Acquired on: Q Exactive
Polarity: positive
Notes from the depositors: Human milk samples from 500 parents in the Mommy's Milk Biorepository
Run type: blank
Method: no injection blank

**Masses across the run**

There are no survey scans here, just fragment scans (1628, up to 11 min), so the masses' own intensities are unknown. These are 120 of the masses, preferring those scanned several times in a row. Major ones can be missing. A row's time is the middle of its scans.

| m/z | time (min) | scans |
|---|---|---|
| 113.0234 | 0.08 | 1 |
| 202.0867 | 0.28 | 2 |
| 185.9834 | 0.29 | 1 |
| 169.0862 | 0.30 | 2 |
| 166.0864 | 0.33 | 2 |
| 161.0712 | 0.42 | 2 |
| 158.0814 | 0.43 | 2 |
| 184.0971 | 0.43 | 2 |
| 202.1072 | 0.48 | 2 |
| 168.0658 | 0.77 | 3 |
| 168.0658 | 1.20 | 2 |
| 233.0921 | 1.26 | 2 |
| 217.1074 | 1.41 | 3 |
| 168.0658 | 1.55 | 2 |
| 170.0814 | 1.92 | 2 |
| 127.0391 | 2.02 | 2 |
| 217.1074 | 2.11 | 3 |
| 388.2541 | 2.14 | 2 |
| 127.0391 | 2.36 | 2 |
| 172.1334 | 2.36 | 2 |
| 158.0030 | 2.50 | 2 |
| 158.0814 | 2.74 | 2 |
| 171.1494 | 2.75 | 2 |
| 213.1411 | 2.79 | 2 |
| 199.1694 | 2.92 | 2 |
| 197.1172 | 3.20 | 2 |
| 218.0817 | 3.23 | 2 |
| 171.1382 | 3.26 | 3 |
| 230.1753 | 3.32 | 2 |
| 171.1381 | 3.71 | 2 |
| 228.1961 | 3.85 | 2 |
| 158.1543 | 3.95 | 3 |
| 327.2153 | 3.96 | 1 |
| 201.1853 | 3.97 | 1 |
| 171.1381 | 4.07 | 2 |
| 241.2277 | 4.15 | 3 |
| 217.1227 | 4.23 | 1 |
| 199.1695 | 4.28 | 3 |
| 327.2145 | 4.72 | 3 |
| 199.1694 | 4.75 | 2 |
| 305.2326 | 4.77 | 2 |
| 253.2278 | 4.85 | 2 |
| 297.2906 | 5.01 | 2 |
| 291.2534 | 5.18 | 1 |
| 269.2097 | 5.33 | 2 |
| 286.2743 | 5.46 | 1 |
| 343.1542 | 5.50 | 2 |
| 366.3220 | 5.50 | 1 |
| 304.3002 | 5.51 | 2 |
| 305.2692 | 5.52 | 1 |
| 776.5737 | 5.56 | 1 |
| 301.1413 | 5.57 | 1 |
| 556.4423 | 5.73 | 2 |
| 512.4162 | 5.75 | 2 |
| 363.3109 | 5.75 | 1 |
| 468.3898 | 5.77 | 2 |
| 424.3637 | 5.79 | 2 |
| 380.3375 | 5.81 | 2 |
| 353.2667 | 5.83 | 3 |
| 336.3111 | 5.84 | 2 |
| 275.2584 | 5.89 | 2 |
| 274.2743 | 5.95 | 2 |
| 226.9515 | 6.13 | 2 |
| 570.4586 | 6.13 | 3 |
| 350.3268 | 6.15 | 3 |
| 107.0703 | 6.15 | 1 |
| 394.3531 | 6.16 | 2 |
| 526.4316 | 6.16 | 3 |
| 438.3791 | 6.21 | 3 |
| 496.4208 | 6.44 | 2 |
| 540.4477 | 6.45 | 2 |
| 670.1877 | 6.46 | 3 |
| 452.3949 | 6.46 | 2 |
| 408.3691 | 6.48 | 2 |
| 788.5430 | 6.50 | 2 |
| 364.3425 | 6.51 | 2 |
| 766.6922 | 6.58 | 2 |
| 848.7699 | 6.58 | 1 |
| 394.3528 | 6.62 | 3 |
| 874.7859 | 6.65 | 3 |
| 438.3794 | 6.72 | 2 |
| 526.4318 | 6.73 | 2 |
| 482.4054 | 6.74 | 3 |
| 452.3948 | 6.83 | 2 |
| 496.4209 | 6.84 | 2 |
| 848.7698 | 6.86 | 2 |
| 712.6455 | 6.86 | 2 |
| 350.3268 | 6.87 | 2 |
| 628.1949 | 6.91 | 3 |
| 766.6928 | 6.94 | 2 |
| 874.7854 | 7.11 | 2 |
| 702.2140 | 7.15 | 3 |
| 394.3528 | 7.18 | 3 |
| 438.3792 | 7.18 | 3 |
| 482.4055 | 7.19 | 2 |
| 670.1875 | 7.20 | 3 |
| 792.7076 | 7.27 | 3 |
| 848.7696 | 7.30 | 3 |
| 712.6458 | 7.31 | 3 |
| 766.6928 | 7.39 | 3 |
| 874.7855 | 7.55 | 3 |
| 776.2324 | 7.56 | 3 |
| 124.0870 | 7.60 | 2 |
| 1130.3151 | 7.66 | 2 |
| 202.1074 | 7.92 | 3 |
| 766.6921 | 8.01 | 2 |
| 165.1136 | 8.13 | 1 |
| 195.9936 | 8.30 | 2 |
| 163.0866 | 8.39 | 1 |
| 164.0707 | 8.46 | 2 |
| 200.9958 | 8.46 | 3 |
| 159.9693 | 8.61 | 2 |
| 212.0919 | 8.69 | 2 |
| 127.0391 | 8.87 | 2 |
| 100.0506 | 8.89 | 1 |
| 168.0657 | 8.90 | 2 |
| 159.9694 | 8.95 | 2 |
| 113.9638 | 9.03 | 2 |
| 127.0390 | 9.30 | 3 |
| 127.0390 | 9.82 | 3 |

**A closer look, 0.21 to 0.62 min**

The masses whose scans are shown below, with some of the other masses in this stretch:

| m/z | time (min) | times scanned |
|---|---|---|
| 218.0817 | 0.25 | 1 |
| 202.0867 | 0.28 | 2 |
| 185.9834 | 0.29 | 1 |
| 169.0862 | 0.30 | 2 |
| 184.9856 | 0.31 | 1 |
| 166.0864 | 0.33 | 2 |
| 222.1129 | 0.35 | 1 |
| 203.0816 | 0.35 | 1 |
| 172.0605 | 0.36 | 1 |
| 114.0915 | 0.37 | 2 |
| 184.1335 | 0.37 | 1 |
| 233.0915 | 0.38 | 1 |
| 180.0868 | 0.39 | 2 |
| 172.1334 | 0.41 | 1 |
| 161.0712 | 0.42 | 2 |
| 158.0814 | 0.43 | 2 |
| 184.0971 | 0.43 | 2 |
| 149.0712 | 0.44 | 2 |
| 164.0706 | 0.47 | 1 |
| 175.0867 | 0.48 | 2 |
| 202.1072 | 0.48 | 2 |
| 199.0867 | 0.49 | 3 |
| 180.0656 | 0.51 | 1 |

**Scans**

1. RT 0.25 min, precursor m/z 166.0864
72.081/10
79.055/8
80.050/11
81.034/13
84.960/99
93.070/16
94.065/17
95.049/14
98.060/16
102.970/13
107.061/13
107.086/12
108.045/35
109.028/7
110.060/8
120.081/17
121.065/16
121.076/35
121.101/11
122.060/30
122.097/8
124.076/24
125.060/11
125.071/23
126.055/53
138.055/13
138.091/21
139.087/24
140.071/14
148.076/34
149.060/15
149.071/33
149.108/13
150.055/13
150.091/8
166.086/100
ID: C9H12NO2+; most likely C9H11NO2 as [M+H]+. No structure assigned.
Assigned peaks:
  166.086 = C9H12NO2+ (precursor)
  150.055 = C8H8NO2+ (loss of CH4)
  149.060 = C9H9O2+ (loss of NH3)
  148.076 = C9H10NO+ (loss of H2O)
  140.071 = C7H10NO2+ (loss of C2H2)
  138.091 = C8H12NO+ (loss of CO)
  138.055 = C7H8NO2+ (loss of C2H4)
  126.055 = C6H8NO2+ (loss of C3H4)
  125.060 = C7H9O2+ (loss of C2H3N)
  124.076 = C7H10NO+ (loss of C2H2O)
  122.097 = C8H12N+ (loss of CO2)
  122.060 = C7H8NO+ (loss of C2H4O)
  121.065 = C8H9O+ (loss of CH3NO)
  120.081 = C8H10N+ (loss of CH2O2)
  110.060 = C6H8NO+ (loss of C3H4O)
  109.028 = C6H5O2+ (loss of C3H7N)
  108.045 = C6H6NO+ (loss of C3H6O)
  107.086 = C8H11+ (loss of CHNO2)
  98.060 = C5H8NO+ (loss of C4H4O)
  95.049 = C6H7O+ (loss of C3H5NO)
  94.065 = C6H8N+ (loss of C3H4O2)
  93.070 = C7H9+ (loss of C2H3NO2)
  81.034 = C5H5O+ (loss of C4H7NO)
  80.050 = C5H6N+ (loss of C4H6O2)
  79.055 = C6H7+ (loss of C3H5NO2)

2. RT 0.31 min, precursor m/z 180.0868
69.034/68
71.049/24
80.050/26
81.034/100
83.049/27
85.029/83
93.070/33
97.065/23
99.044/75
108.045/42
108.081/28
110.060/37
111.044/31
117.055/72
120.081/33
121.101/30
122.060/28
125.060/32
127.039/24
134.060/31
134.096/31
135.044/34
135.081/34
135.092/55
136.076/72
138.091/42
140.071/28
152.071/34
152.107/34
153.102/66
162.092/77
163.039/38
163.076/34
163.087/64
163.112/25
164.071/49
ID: Composition C6H14NO5+; not identified further.

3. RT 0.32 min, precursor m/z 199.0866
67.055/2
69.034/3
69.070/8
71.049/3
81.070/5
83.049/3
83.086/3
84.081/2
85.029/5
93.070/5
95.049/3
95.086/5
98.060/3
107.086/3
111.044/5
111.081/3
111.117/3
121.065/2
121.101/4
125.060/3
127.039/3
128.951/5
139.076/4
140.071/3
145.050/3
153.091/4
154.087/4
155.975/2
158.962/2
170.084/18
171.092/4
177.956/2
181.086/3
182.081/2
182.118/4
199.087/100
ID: Neutral losses: CO to 171.092. Small ions: 171.092 C11H11N2+, 121.101 C9H13+, 121.065 C8H9O+, 111.117 C8H15+, 107.086 C8H11+, 95.086 C7H11+, 95.049 C6H7O+, 93.070 C7H9+, 83.086 C6H11+, 81.070 C6H9+, 67.055 C5H7+. Ranked ion formulas (unconfirmed): C12H11N2O+ 0.45. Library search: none.

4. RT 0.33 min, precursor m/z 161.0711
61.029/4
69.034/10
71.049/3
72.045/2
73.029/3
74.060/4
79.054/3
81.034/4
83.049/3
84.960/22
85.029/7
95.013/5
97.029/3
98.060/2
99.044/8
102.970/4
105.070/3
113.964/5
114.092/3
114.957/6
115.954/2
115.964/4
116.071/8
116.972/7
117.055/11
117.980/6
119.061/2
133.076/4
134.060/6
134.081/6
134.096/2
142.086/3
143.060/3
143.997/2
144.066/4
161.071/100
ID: Tentative composition C9H9N2O+.

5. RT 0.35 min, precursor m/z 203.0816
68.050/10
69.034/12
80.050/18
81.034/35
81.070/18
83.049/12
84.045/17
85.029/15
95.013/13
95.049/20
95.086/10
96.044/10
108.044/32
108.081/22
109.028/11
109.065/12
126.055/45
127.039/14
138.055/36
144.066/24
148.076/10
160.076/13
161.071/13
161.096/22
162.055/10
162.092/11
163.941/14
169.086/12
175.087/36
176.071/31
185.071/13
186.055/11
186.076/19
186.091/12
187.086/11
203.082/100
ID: Tentative composition C11H11N2O2+.
Assigned peaks:
  203.082 = C11H11N2O2+ (precursor)
  186.055 = C11H8NO2+ (loss of NH3)
  185.071 = C11H9N2O+ (loss of H2O)
  176.071 = C10H10NO2+ (loss of HCN)
  175.087 = C10H11N2O+ (loss of CO)
  162.055 = C9H8NO2+ (loss of C2H3N)
  161.071 = C9H9N2O+ (loss of C2H2O)
  160.076 = C10H10NO+ (loss of HNCO)
  148.076 = C9H10NO+ (loss of C2HNO)
  138.055 = C7H8NO2+ (loss of C4H3N)
  126.055 = C6H8NO2+ (loss of C5H3N)
  109.065 = C7H9O+ (loss of C4H2N2O)
  109.028 = C6H5O2+ (loss of C5H6N2)
  108.044 = C6H6NO+ (loss of C5H5NO)
  96.044 = C5H6NO+
  95.049 = C6H7O+
  95.013 = C5H3O2+
  85.029 = C4H5O2+
  84.045 = C4H6NO+
  83.049 = C5H7O+
  81.034 = C5H5O+
  80.050 = C5H6N+
  69.034 = C4H5O+
  68.050 = C4H6N+

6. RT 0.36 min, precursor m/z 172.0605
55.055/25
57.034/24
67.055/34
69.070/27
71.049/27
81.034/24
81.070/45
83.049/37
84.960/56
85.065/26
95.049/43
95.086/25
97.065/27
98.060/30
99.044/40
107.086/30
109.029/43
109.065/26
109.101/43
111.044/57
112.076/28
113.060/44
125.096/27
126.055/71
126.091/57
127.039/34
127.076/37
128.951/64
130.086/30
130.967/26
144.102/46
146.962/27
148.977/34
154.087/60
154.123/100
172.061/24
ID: Tentative composition C7H10NO4+.

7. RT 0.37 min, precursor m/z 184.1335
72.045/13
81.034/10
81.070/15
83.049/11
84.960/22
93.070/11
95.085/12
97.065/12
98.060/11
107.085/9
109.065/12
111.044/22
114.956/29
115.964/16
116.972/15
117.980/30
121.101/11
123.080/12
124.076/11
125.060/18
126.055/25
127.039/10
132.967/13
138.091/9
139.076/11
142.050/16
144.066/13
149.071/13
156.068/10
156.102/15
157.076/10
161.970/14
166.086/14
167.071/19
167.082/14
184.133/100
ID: Composition C10H18NO2+; not identified further.
Assigned peaks:
  184.133 = C10H18NO2+ (precursor)
  156.102 = C8H14NO2+ (loss of C2H4)
  139.076 = C8H11O2+ (loss of C2H7N)
  138.091 = C8H12NO+ (loss of C2H6O)
  126.055 = C6H8NO2+ (loss of C4H10)
  125.060 = C7H9O2+ (loss of C3H9N)
  124.076 = C7H10NO+ (loss of C3H8O)
  123.080 = C8H11O+ (loss of C2H7NO)
  121.101 = C9H13+ (loss of CH5NO2)
  111.044 = C6H7O2+ (loss of C4H11N)
  109.065 = C7H9O+ (loss of C3H9NO)
  107.085 = C8H11+ (loss of C2H7NO2)
  98.060 = C5H8NO+ (loss of C5H10O)
  97.065 = C6H9O+ (loss of C4H9NO)
  95.085 = C7H11+ (loss of C3H7NO2)
  93.070 = C7H9+ (loss of C3H9NO2)
  83.049 = C5H7O+
  81.070 = C6H9+
  81.034 = C5H5O+
  72.045 = C3H6NO+

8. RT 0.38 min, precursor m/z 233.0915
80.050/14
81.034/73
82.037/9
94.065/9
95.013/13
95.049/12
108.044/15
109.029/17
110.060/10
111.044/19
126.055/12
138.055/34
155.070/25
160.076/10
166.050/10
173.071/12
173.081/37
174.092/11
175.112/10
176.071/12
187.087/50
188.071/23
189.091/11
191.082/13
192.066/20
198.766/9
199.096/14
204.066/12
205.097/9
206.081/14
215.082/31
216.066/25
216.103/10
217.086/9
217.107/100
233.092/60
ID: Neutral losses: NH3 to 216.066, H2O to 215.082, CH3NO to 188.071, CH2O2 to 187.087. Small ions: 155.070 C8H11O3+, 138.055 C7H8NO2+, 126.055 C6H8NO2+, 111.044 C6H7O2+, 110.060 C6H8NO+, 109.029 C6H5O2+, 108.044 C6H6NO+, 95.049 C6H7O+, 95.013 C5H3O2+, 94.065 C6H8N+, 81.034 C5H5O+, 80.050 C5H6N+. No confident formula. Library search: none.

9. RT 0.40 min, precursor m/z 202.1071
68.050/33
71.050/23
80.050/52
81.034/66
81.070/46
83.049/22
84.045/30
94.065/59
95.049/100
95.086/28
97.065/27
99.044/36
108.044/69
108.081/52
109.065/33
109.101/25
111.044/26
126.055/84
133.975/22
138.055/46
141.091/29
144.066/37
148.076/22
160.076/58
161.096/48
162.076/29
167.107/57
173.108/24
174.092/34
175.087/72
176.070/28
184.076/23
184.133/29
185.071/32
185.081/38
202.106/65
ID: Tentative composition C9H16NO4+. A better scan would help confirm this.
Assigned peaks:
  202.106 = C9H16NO4+ (precursor)
  185.081 = C9H13O4+ (loss of NH3)
  162.076 = C6H12NO4+ (loss of C3H4)
  148.076 = C9H10NO+ (loss of 3 H2O)
  144.066 = C6H10NO3+ (loss of C3H6O)
  141.091 = C8H13O2+ (loss of CH3NO2)
  138.055 = C7H8NO2+
  126.055 = C6H8NO2+ (loss of C3H8O2)
  111.044 = C6H7O2+ (loss of C3H9NO2)
  109.101 = C8H13+ (loss of CH3NO4)
  109.065 = C7H9O+ (loss of C2H7NO3)
  108.081 = C7H10N+ (loss of C2H6O4)
  108.044 = C6H6NO+
  99.044 = C5H7O2+
  97.065 = C6H9O+
  95.086 = C7H11+
  95.049 = C6H7O+
  94.065 = C6H8N+
  84.045 = C4H6NO+
  83.049 = C5H7O+
  81.070 = C6H9+
  81.034 = C5H5O+
  80.050 = C5H6N+
  71.050 = C4H7O+
  68.050 = C4H6N+

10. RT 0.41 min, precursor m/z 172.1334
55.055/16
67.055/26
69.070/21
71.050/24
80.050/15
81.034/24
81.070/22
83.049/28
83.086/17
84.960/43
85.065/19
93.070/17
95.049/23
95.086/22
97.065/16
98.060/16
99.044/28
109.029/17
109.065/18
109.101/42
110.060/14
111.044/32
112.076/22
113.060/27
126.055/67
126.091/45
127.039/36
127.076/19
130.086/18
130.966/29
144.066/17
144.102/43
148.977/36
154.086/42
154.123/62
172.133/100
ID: Composition C9H18NO2+; not identified further.
Assigned peaks:
  172.133 = C9H18NO2+ (precursor)
  154.123 = C9H16NO+ (loss of H2O)
  144.102 = C7H14NO2+ (loss of C2H4)
  130.086 = C6H12NO2+ (loss of C3H6)
  127.076 = C7H11O2+ (loss of C2H7N)
  126.091 = C7H12NO+ (loss of C2H6O)
  113.060 = C6H9O2+ (loss of C3H9N)
  112.076 = C6H10NO+ (loss of C3H8O)
  110.060 = C6H8NO+
  109.101 = C8H13+ (loss of CH5NO2)
  109.065 = C7H9O+
  99.044 = C5H7O2+ (loss of C4H11N)
  98.060 = C5H8NO+ (loss of C4H10O)
  97.065 = C6H9O+ (loss of C3H9NO)
  95.086 = C7H11+ (loss of C2H7NO2)
  95.049 = C6H7O+
  93.070 = C7H9+
  85.065 = C5H9O+ (loss of C4H9NO)
  83.086 = C6H11+ (loss of C3H7NO2)
  83.049 = C5H7O+ (loss of C4H11NO)
  81.070 = C6H9+ (loss of C3H9NO2)
  81.034 = C5H5O+
  80.050 = C5H6N+
  71.050 = C4H7O+
  69.070 = C5H9+
  67.055 = C5H7+
  55.055 = C4H7+

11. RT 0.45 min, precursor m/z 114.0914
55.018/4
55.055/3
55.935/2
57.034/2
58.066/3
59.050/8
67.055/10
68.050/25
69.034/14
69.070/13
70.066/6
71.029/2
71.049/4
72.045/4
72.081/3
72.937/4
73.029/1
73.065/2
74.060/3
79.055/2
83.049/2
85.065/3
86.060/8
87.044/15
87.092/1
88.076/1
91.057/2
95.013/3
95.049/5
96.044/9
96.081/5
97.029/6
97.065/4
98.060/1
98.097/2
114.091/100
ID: C6H12NO+; most likely C6H11NO as [M+H]+. No structure assigned.
Assigned peaks:
  114.091 = C6H12NO+ (precursor)
  98.060 = C5H8NO+ (loss of CH4)
  97.065 = C6H9O+ (loss of NH3)
  96.081 = C6H10N+ (loss of H2O)
  88.076 = C4H10NO+ (loss of C2H2)
  86.060 = C4H8NO+ (loss of C2H4)
  85.065 = C5H9O+ (loss of CH3N)
  83.049 = C5H7O+ (loss of CH5N)
  79.055 = C6H7+ (loss of H2O + NH3)
  74.060 = C3H8NO+ (loss of C3H4)
  73.065 = C4H9O+ (loss of C2H3N)
  72.081 = C4H10N+ (loss of C2H2O)
  72.045 = C3H6NO+ (loss of C3H6)
  71.049 = C4H7O+ (loss of C2H5N)
  70.066 = C4H8N+ (loss of C2H4O)
  69.070 = C5H9+ (loss of CH3NO)
  69.034 = C4H5O+ (loss of C2H7N)
  68.050 = C4H6N+ (loss of C2H6O)
  67.055 = C5H7+ (loss of CH5NO)
  59.050 = C3H7O+ (loss of C3H5N)
  58.066 = C3H8N+ (loss of C3H4O)
  57.034 = C3H5O+ (loss of C3H7N)
  55.055 = C4H7+ (loss of C2H5NO)
  55.018 = C3H3O+ (loss of C3H9N)
Structure candidates for C6H11NO [M+H]+, most likely first:
  Caprolactam, OC1=NCCCCC1: 0.30
  not listed: 0.70

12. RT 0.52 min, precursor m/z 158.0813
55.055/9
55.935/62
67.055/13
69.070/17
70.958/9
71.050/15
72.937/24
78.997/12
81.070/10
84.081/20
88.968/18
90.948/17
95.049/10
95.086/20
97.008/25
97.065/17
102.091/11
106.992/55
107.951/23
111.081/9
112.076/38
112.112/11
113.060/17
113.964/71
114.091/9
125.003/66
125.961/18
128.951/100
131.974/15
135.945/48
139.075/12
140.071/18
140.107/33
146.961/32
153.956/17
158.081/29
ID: C7H12NO3+; most likely C7H11NO3 as [M+H]+. No structure assigned. Some main peaks are unassigned, so the spectrum may be mixed.

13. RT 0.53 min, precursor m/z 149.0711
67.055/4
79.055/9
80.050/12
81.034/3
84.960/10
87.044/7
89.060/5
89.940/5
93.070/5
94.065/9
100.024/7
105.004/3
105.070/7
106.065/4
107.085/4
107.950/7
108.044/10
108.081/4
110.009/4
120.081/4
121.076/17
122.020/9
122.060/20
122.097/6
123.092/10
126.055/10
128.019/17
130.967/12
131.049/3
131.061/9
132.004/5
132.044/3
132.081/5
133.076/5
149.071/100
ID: Composition C8H9N2O+; not identified further.

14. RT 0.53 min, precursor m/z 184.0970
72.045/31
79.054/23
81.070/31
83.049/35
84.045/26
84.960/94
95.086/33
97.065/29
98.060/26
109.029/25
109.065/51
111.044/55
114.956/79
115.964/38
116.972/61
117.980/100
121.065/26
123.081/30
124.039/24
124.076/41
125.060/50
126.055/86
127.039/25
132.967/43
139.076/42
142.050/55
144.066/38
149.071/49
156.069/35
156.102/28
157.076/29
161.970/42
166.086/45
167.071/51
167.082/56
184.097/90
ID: Tentative composition C9H14NO3+.
Assigned peaks:
  184.097 = C9H14NO3+ (precursor)
  167.071 = C9H11O3+ (loss of NH3)
  166.086 = C9H12NO2+ (loss of H2O)
  156.102 = C8H14NO2+ (loss of CO)
  144.066 = C6H10NO3+ (loss of C3H4)
  142.050 = C6H8NO3+ (loss of C3H6)
  139.076 = C8H11O2+ (loss of CH3NO)
  127.039 = C6H7O3+ (loss of C3H7N)
  126.055 = C6H8NO2+ (loss of C3H6O)
  125.060 = C7H9O2+ (loss of C2H5NO)
  124.076 = C7H10NO+ (loss of C2H4O2)
  124.039 = C6H6NO2+ (loss of C3H8O)
  123.081 = C8H11O+ (loss of CH3NO2)
  121.065 = C8H9O+ (loss of CH5NO2)
  111.044 = C6H7O2+ (loss of C3H7NO)
  109.065 = C7H9O+ (loss of C2H5NO2)
  109.029 = C6H5O2+ (loss of C3H9NO)
  98.060 = C5H8NO+ (loss of C4H6O2)
  97.065 = C6H9O+ (loss of C3H5NO2)
  95.086 = C7H11+ (loss of C2H3NO3)
  84.045 = C4H6NO+
  83.049 = C5H7O+
  81.070 = C6H9+
  79.054 = C6H7+
  72.045 = C3H6NO+

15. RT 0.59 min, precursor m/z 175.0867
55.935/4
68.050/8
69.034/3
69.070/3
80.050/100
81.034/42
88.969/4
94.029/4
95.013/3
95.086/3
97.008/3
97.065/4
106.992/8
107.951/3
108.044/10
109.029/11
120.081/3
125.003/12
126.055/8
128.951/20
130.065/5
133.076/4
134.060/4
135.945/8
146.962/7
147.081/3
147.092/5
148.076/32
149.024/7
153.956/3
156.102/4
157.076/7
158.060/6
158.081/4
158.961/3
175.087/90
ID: Tentative composition C10H11N2O+. A better scan would help confirm this.
Assigned peaks:
  175.087 = C10H11N2O+ (precursor)
  158.060 = C10H8NO+ (loss of NH3)
  157.076 = C10H9N2+ (loss of H2O)
  148.076 = C9H10NO+ (loss of HCN)
  147.092 = C9H11N2+ (loss of CO)
  130.065 = C9H8N+ (loss of CH3NO)
  108.044 = C6H6NO+ (loss of C4H5N)
  94.029 = C5H4NO+ (loss of C5H7N)
  81.034 = C5H5O+ (loss of C5H6N2)
  80.050 = C5H6N+ (loss of C5H5NO)
  68.050 = C4H6N+

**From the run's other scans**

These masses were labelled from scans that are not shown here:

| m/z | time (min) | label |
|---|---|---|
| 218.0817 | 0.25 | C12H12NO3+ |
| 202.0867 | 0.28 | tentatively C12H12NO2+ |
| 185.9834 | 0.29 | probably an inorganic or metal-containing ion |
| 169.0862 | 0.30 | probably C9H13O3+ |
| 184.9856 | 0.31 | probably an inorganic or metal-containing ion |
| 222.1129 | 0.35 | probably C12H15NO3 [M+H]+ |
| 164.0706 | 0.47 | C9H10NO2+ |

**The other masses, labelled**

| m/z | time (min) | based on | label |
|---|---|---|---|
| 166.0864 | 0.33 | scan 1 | probably C9H11NO2 [M+H]+ |
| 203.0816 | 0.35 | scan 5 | tentatively C11H11N2O2+ |
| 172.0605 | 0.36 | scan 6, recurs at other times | tentatively C7H10NO4+ (perhaps background, or a peak's tail) |
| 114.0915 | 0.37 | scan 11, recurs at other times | probably C6H11NO [M+H]+ (perhaps background, or a peak's tail) |
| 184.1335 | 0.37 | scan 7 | C10H18NO2+ |
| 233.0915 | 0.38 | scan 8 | unlabelled |
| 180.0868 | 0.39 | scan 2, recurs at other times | probably C6H14NO5+ (perhaps background, or a peak's tail) |
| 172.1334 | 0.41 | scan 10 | C9H18NO2+ |
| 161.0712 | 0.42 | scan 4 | tentatively C9H9N2O+ |
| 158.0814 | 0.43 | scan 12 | probably C7H11NO3 [M+H]+ (the spectrum may be mixed) |
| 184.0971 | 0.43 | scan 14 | tentatively C9H14NO3+ |
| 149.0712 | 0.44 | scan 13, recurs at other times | probably C8H9N2O+ (perhaps background, or a peak's tail) |
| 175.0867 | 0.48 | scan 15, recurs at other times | tentatively C10H11N2O+ (perhaps background, or a peak's tail) |
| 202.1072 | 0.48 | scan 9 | tentatively C9H16NO4+ |
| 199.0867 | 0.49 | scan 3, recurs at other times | unlabelled (perhaps background, or a peak's tail) |
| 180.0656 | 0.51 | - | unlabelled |